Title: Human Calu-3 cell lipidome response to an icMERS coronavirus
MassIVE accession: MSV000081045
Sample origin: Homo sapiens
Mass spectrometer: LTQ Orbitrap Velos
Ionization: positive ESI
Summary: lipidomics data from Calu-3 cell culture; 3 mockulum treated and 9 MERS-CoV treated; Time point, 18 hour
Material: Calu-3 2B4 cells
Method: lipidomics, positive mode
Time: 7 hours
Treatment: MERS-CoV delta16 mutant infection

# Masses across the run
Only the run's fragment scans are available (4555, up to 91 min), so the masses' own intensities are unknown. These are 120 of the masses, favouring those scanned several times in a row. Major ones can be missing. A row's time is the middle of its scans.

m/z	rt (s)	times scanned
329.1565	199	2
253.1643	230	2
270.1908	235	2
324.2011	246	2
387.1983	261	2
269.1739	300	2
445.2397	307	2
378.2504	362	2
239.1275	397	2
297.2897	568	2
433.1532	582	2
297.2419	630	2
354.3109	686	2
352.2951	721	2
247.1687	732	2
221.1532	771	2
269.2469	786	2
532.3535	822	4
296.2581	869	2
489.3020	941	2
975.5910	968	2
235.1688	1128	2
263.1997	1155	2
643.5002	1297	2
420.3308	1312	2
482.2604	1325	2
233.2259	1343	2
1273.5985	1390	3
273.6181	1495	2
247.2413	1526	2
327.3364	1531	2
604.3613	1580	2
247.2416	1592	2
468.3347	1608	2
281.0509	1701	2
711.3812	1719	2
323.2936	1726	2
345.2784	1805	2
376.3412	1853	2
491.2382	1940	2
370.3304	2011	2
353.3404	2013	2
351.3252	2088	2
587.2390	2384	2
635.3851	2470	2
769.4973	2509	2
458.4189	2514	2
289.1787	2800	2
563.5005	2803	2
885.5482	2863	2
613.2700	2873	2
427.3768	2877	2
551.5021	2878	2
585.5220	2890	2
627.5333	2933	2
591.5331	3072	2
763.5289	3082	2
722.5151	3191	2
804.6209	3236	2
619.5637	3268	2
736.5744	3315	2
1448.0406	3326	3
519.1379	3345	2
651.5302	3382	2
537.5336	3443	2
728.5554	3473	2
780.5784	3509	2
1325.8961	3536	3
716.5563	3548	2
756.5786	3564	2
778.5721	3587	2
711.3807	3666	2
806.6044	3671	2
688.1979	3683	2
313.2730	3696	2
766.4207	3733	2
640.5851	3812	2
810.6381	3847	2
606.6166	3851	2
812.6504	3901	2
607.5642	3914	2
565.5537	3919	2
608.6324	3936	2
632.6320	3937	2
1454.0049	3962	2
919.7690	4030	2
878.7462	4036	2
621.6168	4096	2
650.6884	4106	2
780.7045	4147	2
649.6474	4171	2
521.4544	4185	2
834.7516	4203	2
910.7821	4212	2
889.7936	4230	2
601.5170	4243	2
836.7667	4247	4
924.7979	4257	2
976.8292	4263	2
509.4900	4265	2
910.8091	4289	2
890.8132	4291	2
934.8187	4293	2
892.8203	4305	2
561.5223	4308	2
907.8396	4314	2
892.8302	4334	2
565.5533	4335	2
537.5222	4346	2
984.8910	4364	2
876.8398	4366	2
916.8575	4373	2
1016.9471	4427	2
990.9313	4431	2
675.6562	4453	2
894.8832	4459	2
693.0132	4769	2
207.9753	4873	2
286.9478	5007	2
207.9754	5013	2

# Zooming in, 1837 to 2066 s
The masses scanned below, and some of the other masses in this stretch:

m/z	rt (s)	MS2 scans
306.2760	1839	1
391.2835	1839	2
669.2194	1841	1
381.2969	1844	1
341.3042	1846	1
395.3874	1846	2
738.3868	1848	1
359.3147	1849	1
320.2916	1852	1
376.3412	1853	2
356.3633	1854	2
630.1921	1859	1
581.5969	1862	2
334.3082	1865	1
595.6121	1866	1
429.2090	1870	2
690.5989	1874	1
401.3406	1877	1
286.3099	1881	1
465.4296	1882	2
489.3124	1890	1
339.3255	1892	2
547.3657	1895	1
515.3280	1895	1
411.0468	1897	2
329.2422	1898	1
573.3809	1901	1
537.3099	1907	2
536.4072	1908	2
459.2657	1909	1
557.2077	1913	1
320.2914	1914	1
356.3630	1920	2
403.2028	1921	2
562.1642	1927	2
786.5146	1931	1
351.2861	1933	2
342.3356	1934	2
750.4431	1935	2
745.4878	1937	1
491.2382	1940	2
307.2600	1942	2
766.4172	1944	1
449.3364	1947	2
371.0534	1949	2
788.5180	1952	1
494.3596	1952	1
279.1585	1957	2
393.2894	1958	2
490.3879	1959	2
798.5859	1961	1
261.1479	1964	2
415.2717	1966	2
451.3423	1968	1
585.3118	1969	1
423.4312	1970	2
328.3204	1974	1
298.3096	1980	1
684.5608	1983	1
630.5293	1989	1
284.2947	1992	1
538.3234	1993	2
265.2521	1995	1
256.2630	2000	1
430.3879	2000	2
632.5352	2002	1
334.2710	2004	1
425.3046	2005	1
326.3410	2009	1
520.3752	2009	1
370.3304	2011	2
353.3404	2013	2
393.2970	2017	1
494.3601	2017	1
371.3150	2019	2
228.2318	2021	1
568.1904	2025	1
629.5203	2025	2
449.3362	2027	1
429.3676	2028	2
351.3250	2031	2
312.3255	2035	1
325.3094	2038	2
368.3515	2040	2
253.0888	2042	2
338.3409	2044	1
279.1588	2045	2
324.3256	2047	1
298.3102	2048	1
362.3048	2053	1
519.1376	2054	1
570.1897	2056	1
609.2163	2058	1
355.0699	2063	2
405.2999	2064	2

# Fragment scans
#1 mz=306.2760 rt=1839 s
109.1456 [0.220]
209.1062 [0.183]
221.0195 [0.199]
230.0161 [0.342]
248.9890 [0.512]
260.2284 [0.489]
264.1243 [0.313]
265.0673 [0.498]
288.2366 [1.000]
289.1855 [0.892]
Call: Best ion formula, uncertain: C18H37NNaO+. This ion alone may not settle the call. Much of the strong signal is not assigned to this ion.

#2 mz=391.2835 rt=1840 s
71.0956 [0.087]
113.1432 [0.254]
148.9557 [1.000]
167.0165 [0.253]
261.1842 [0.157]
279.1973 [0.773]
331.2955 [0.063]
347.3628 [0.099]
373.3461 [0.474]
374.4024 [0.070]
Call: Best ion formula, uncertain: C24H39O4+. Much of the strong signal is not assigned to this ion.

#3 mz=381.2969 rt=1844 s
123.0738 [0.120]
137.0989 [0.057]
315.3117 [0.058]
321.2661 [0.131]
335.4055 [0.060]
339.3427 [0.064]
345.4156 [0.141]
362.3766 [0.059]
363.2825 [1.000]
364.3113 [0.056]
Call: Best ion formula, uncertain: C21H42NaO4+. This ion alone may not settle the call.

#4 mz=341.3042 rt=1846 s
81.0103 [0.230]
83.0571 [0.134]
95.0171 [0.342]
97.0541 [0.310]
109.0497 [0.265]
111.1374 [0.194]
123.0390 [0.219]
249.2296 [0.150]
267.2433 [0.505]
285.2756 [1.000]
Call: Best ion formula, uncertain: C21H41O3+. A better scan would help confirm this. Much of the strong signal is not assigned to this ion.

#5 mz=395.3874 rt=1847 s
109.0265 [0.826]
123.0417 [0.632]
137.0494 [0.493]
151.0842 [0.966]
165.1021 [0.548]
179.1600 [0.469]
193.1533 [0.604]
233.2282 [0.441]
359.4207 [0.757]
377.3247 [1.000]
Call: Ion formula C26H51O2+; adduct and structure open. A better scan would help confirm this. Much of the strong signal is not assigned to this ion.

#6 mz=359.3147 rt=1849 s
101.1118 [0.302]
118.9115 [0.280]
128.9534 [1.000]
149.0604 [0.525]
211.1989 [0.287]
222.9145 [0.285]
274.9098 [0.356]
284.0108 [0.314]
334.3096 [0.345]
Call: Best ion formula, uncertain: C21H43O4+. A better scan would help confirm this.

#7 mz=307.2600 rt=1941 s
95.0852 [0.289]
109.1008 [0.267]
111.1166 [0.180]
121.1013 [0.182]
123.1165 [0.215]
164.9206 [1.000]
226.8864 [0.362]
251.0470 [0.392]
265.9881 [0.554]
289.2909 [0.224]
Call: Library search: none. No formula scored well. By mass alone: 111.1166 C8H15+, 95.0852 C7H11+.

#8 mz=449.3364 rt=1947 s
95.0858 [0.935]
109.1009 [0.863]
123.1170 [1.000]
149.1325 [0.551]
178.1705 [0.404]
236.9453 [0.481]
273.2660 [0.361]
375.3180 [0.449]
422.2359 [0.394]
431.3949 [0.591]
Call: Best ion formula, uncertain: C26H45N2O4+.
Annotated peaks: m/z 149.1325 C11H17+ | m/z 123.1170 C9H15+ | m/z 109.1009 C8H13+ | m/z 95.0858 C7H11+

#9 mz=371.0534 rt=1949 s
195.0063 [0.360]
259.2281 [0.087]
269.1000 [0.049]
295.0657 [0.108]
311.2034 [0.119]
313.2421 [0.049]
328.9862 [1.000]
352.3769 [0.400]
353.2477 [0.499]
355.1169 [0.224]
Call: Likely metal adduct ion. A better scan would help confirm this.

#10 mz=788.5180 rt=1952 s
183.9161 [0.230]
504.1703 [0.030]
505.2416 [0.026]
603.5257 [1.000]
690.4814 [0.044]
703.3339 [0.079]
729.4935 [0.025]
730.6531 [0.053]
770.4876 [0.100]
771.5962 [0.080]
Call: Likely the lipid PE 38:5 (C43H76NO8P, [M+Na]+).
Annotated peaks: m/z 690.4814 C38H70NNaO6P+ (loss of C5H6O2)

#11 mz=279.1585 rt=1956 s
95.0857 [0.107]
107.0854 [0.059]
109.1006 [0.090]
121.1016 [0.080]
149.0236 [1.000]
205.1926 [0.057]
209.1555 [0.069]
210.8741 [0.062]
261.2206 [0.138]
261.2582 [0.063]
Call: C16H23O4+; most likely C16H22O4 as [M+H]+. No structure assigned. A better scan would help confirm this.
Annotated peaks: m/z 149.0236 C8H5O3+ (loss of C8H18O) | m/z 121.1016 C9H13+ (loss of C7H10O4) | m/z 109.1006 C8H13+ (loss of C8H10O4) | m/z 107.0854 C8H11+ (loss of C8H12O4) | m/z 95.0857 C7H11+ (loss of C9H12O4)

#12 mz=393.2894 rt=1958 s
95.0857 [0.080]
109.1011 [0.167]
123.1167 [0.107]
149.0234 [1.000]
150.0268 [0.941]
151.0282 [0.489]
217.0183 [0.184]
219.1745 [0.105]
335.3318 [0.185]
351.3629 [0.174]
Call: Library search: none. No formula scored well. By mass alone: 123.1167 C9H15+, 109.1011 C8H13+, 95.0857 C7H11+.

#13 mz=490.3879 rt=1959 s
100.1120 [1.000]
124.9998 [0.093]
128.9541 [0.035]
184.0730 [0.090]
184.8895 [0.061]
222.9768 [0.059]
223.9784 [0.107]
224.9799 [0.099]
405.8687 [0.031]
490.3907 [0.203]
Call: Best ion formula, uncertain: C30H52NO4+. A better scan would help confirm this.
Annotated peaks: m/z 490.3907 C30H52NO4+ (precursor) | m/z 100.1120 C6H14N+

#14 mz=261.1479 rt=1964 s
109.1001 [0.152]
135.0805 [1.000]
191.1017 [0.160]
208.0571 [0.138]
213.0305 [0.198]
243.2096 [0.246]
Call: Best ion formula, uncertain: C16H21O3+.
Annotated peaks: m/z 135.0805 C9H11O+ (loss of C7H10O2)
Candidates for C16H20O3 [M+H]+, with the chance of each: COc1ccc(CC2(C)C(=O)CCCC2=O)cc1C, p=11% | none of these, p=89%

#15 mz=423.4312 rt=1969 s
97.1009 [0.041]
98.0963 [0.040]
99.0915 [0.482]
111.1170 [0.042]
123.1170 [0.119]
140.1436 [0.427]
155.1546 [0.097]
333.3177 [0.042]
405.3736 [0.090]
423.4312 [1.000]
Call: [M+H]+ of C27H54N2O; a weak lead is N-(2,2,6,6-tetramethylpiperidin-4-yl)octadecanamide, CCCCCCCCCCCCCCCCCC(=O)NC1CC(C)(C)NC(C)(C)C1 or something close to it.
Annotated peaks: m/z 423.4312 C27H55N2O+ (precursor) | m/z 155.1546 C9H19N2+ | m/z 140.1436 C9H18N+ | m/z 123.1170 C9H15+ | m/z 111.1170 C8H15+ | m/z 99.0915 C5H11N2+ | m/z 98.0963 C6H12N+ | m/z 97.1009 C7H13+

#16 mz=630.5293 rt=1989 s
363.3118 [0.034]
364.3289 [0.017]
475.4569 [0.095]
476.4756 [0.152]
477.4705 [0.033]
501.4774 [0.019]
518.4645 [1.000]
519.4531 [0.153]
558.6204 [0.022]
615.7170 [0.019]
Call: Likely inorganic or metal-containing ion. A better scan would help confirm this.

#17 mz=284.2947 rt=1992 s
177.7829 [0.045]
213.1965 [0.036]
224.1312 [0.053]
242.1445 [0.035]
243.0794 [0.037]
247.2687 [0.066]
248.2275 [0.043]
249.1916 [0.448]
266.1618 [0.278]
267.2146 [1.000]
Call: Best ion formula, uncertain: C18H38NO+. A better scan would help confirm this. Much of the strong signal is not assigned to this ion.

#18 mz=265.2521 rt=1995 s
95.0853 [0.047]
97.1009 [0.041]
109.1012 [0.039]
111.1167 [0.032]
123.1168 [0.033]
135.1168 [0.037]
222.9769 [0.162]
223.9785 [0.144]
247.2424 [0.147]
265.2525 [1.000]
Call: Ion formula C18H33O+; adduct and structure open. Class: Fatty Acyls.
Annotated peaks: m/z 265.2525 C18H33O+ (precursor) | m/z 247.2424 C18H31+ (loss of H2O) | m/z 135.1168 C10H15+ (loss of C8H18O) | m/z 123.1168 C9H15+ (loss of C9H18O) | m/z 111.1167 C8H15+ (loss of C10H18O) | m/z 109.1012 C8H13+ (loss of C10H20O) | m/z 97.1009 C7H13+ (loss of C11H20O) | m/z 95.0853 C7H11+ (loss of C11H22O)

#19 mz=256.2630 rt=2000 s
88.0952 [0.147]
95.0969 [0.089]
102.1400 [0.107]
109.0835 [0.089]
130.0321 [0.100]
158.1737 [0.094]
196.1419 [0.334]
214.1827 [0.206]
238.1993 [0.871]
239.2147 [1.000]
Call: Best ion formula, uncertain: C16H34NO+. Much of the strong signal is not assigned to this ion.

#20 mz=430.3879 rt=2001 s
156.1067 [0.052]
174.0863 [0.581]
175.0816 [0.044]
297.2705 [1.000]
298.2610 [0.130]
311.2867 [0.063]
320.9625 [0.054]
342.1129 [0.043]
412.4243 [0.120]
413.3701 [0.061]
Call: Ion formula C25H52NO4+; adduct and structure open. A better scan would help confirm this. Much of the strong signal is not assigned to this ion.

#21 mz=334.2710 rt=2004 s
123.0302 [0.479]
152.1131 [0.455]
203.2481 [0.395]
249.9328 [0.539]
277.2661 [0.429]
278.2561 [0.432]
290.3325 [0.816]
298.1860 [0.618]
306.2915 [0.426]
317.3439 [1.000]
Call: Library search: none. No formula scored well.

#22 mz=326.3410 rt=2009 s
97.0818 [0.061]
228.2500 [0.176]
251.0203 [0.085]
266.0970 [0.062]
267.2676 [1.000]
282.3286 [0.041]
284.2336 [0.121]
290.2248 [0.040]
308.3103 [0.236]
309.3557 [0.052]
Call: Best ion formula, uncertain: C21H44NO+.
Annotated peaks: m/z 267.2676 C18H35O+ (loss of C3H9N)

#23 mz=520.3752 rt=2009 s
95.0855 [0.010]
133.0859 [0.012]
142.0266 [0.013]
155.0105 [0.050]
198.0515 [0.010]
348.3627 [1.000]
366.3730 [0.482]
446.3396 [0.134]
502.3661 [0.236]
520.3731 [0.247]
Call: Likely the lipid LPC O-19:2 (C27H54NO6P, [M+H]+).
Annotated peaks: m/z 520.3731 C27H55NO6P+ (precursor) | m/z 502.3661 C27H53NO5P+ (loss of H2O) | m/z 446.3396 C24H49NO4P+ (loss of C3H6O2) | m/z 366.3730 C24H48NO+ (loss of C3H7O5P) | m/z 348.3627 C24H46N+ (loss of C3H9O6P) | m/z 155.0105 C3H8O5P+

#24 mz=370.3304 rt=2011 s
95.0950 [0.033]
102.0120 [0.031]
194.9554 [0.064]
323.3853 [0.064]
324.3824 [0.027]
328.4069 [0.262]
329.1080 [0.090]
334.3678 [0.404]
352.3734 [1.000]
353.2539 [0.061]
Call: Best ion formula, uncertain: C22H44NO3+. Much of the strong signal is not assigned to this ion.

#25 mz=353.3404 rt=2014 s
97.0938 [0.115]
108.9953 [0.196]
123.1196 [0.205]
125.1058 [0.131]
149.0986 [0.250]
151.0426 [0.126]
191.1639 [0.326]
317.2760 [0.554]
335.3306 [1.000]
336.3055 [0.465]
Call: Tentatively the lipid FA 23:1 (C23H44O2, [M+H]+). Much of the strong signal is not assigned to this ion.

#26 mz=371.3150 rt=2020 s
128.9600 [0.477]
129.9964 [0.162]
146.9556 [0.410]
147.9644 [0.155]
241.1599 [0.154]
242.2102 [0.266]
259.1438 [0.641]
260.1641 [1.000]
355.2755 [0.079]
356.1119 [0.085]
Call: Ion formula C22H43O4+; adduct and structure open. A better scan would help confirm this. Much of the strong signal is not assigned to this ion.

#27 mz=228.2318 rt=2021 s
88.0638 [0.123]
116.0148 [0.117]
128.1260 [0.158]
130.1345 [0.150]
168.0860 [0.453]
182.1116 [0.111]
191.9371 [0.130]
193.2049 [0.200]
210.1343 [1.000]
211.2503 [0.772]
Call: Best ion formula, uncertain: C14H30NO+. A better scan would help confirm this. Much of the strong signal is not assigned to this ion.

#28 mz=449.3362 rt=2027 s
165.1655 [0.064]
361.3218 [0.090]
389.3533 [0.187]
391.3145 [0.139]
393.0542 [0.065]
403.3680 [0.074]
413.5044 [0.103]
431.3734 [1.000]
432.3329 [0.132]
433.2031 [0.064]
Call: Best ion formula, uncertain: C26H45N2O4+. A better scan would help confirm this. Much of the strong signal is not assigned to this ion.

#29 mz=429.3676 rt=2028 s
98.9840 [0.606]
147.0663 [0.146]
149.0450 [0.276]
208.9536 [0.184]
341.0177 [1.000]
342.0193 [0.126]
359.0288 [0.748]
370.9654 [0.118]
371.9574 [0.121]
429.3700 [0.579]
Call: Likely siloxane background ion.

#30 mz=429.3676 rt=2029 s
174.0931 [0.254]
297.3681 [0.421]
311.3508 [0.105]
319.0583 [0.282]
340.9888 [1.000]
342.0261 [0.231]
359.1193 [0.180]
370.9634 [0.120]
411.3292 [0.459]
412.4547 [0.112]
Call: Likely siloxane background ion. A better scan would help confirm this.

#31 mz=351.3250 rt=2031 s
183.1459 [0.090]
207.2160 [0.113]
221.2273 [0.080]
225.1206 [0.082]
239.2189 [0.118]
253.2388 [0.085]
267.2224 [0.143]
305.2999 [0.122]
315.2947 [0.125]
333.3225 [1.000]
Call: Best ion formula, uncertain: C23H43O2+. A better scan would help confirm this. Much of the strong signal is not assigned to this ion.

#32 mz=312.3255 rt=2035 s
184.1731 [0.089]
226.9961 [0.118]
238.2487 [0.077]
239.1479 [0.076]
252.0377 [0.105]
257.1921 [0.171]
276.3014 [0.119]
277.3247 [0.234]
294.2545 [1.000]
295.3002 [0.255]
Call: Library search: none. No formula scored well. Mass differences fit NH3 to 295.3002.

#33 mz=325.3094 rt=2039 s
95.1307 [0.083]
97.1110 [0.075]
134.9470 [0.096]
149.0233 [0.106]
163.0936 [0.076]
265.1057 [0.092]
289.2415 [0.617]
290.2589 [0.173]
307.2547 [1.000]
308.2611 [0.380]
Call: Ion formula C21H41O2+; adduct and structure open. A better scan would help confirm this. Much of the strong signal is not assigned to this ion.

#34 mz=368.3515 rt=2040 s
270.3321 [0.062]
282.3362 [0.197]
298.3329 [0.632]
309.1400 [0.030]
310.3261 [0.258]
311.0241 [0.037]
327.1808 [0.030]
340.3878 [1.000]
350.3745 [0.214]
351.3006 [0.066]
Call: Ion formula C23H46NO2+; adduct and structure open. A better scan would help confirm this. Much of the strong signal is not assigned to this ion.

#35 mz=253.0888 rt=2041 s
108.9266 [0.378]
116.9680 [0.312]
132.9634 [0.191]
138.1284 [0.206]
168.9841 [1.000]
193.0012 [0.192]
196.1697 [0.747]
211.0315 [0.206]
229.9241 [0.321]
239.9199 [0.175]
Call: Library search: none. No formula scored well.

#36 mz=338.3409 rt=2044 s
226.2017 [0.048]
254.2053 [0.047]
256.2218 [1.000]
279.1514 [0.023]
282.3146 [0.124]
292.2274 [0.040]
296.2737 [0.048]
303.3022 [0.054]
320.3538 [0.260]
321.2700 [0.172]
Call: Ion formula C22H44NO+; adduct and structure open. A better scan would help confirm this.

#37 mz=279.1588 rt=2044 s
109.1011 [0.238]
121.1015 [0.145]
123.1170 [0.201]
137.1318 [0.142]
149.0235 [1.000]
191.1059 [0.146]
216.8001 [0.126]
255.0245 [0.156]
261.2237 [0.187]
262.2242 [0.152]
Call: C16H23O4+; most likely C16H22O4 as [M+H]+. No structure assigned.
Annotated peaks: m/z 191.1059 C12H15O2+ (loss of C4H8O2) | m/z 149.0235 C8H5O3+ (loss of C8H18O) | m/z 137.1318 C10H17+ (loss of C6H6O4) | m/z 123.1170 C9H15+ (loss of C7H8O4) | m/z 121.1015 C9H13+ (loss of C7H10O4) | m/z 109.1011 C8H13+ (loss of C8H10O4)
Candidates for C16H22O4 [M+H]+, with the chance of each: Dibutyl phthalate, CCCCOC(=O)c1ccccc1C(=O)OCCCC, p=12% | Diisobutyl phthalate, CC(C)COC(=O)c1ccccc1C(=O)OCC(C)C, p=4% | Octyl hydrogen phthalate, CCCCCCCCOC(=O)c1ccccc1C(=O)O, p=3% | none of these, p=81%

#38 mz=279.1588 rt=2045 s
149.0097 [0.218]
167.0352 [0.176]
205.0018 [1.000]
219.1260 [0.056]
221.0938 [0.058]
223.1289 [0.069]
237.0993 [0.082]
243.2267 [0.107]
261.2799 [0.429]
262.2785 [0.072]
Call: Ion formula C16H23O4+; adduct and structure open. A better scan would help confirm this. Much of the strong signal is not assigned to this ion.

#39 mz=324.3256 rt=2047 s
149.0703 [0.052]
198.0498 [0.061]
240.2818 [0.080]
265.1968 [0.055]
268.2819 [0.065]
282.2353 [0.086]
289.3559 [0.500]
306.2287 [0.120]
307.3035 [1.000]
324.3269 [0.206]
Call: Best ion formula, uncertain: C21H42NO+. A better scan would help confirm this.

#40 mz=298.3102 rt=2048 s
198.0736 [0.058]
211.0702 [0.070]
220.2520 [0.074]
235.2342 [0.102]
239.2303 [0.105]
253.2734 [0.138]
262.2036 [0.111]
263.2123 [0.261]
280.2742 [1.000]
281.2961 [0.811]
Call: Best ion formula, uncertain: C19H40NO+.

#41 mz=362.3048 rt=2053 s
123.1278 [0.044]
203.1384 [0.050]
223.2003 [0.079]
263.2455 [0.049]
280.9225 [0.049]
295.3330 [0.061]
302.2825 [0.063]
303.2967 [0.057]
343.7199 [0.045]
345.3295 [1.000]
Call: Best ion formula, uncertain: C23H40NO2+. Much of the strong signal is not assigned to this ion.

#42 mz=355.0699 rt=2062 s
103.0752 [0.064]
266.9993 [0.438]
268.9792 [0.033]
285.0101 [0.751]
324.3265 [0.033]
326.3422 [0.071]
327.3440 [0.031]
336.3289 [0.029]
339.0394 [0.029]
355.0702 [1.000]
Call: Likely siloxane background ion.

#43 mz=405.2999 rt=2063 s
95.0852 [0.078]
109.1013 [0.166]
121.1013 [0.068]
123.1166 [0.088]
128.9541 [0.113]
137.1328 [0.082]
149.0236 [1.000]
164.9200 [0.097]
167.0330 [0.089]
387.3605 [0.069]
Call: Best ion formula, uncertain: C25H41O4+. Class: Benzene and substituted derivatives.
Annotated peaks: m/z 149.0236 C8H5O3+ | m/z 137.1328 C10H17+ | m/z 123.1166 C9H15+ | m/z 121.1013 C9H13+ | m/z 109.1013 C8H13+ | m/z 95.0852 C7H11+

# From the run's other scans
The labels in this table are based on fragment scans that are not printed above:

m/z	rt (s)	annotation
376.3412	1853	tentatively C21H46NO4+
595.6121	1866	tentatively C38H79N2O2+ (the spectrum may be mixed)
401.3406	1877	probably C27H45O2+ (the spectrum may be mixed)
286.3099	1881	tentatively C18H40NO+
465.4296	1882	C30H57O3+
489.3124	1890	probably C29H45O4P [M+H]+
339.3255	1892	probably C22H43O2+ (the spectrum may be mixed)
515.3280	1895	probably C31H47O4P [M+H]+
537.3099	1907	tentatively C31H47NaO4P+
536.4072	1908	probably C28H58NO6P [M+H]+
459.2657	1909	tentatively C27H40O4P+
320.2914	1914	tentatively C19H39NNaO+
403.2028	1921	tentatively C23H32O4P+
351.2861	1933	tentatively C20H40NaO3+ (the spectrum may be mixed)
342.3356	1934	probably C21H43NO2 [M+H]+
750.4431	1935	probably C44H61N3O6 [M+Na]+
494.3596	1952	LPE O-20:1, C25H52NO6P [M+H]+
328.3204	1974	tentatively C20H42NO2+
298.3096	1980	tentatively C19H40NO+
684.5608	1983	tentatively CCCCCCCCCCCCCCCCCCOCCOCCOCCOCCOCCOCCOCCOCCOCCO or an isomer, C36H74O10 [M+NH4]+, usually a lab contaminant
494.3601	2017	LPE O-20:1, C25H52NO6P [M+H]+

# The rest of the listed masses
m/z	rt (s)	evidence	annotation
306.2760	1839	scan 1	tentatively C18H37NNaO+ (the spectrum may be mixed)
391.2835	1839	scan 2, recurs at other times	tentatively C24H39O4+ (the spectrum may be mixed) (perhaps background, or a peak's tail)
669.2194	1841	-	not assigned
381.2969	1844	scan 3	tentatively C21H42NaO4+
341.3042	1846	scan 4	tentatively C21H41O3+ (the spectrum may be mixed)
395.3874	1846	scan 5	probably C26H51O2+ (the spectrum may be mixed)
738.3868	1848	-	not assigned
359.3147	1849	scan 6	tentatively C21H43O4+
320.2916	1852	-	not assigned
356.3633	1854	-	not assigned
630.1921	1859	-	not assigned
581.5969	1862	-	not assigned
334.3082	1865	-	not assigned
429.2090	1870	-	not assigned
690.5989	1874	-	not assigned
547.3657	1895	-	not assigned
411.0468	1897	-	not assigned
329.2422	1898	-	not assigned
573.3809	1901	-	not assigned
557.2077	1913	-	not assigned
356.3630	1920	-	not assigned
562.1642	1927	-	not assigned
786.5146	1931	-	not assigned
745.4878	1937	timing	probably [M+NH4]+ of the molecule that gives 750.4431 (C44H61N3O6)
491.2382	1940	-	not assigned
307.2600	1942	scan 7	not assigned
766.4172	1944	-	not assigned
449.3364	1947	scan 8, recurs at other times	tentatively C26H45N2O4+ (perhaps background, or a peak's tail)
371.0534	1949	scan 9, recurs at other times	probably a metal adduct ion (perhaps background, or a peak's tail)
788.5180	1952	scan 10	likely PE 38:5, C43H76NO8P [M+Na]+
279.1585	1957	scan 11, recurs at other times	probably C16H22O4 [M+H]+ (perhaps background, or a peak's tail)
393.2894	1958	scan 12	not assigned
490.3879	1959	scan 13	tentatively C30H52NO4+
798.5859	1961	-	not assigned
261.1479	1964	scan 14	tentatively C16H21O3+
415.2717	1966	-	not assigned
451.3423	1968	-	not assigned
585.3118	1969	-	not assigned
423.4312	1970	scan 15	tentatively N-(2,2,6,6-tetramethylpiperidin-4-yl)octadecanamide or an isomer, C27H54N2O [M+H]+, usually a lab contaminant
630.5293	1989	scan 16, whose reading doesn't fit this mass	not assigned
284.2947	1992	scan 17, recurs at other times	tentatively C18H38NO+ (the spectrum may be mixed) (perhaps background, or a peak's tail)
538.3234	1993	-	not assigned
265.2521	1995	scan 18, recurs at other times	C18H33O+ (perhaps background, or a peak's tail)
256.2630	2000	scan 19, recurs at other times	tentatively C16H34NO+ (the spectrum may be mixed) (perhaps background, or a peak's tail)
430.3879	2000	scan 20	probably C25H52NO4+ (the spectrum may be mixed)
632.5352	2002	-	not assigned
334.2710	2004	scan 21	not assigned
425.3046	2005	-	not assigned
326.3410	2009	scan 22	tentatively C21H44NO+
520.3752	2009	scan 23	likely LPC O-19:2, C27H54NO6P [M+H]+
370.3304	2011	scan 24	tentatively C22H44NO3+ (the spectrum may be mixed)
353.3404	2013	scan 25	tentatively FA 23:1, C23H44O2 [M+H]+ (the spectrum may be mixed)
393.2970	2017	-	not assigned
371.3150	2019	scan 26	probably C22H43O4+ (the spectrum may be mixed)
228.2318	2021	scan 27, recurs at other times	tentatively C14H30NO+ (the spectrum may be mixed) (perhaps background, or a peak's tail)
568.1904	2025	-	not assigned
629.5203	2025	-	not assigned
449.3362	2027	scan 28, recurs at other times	tentatively C26H45N2O4+ (the spectrum may be mixed) (perhaps background, or a peak's tail)
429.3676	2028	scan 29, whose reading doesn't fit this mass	not assigned
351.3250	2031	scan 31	tentatively C23H43O2+ (the spectrum may be mixed)
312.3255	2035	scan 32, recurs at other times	not assigned (perhaps background, or a peak's tail)
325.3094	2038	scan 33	probably C21H41O2+ (the spectrum may be mixed)
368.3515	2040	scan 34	probably C23H46NO2+ (the spectrum may be mixed)
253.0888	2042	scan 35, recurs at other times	not assigned (perhaps background, or a peak's tail)
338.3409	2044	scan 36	probably C22H44NO+
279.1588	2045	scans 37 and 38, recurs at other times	probably C16H22O4 [M+H]+ (perhaps background, or a peak's tail)
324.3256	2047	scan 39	tentatively C21H42NO+
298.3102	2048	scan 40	tentatively C19H40NO+
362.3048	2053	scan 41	tentatively C23H40NO2+ (the spectrum may be mixed)
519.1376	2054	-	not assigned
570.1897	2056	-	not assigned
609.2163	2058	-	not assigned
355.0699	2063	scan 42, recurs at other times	probably a siloxane background ion (perhaps background, or a peak's tail)
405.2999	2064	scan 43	tentatively C25H41O4+

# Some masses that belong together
- At 1935 s, 2 masses probably come from one molecule, C44H61N3O6: 750.4431 [M+Na]+ and 745.4878 [M+NH4]+.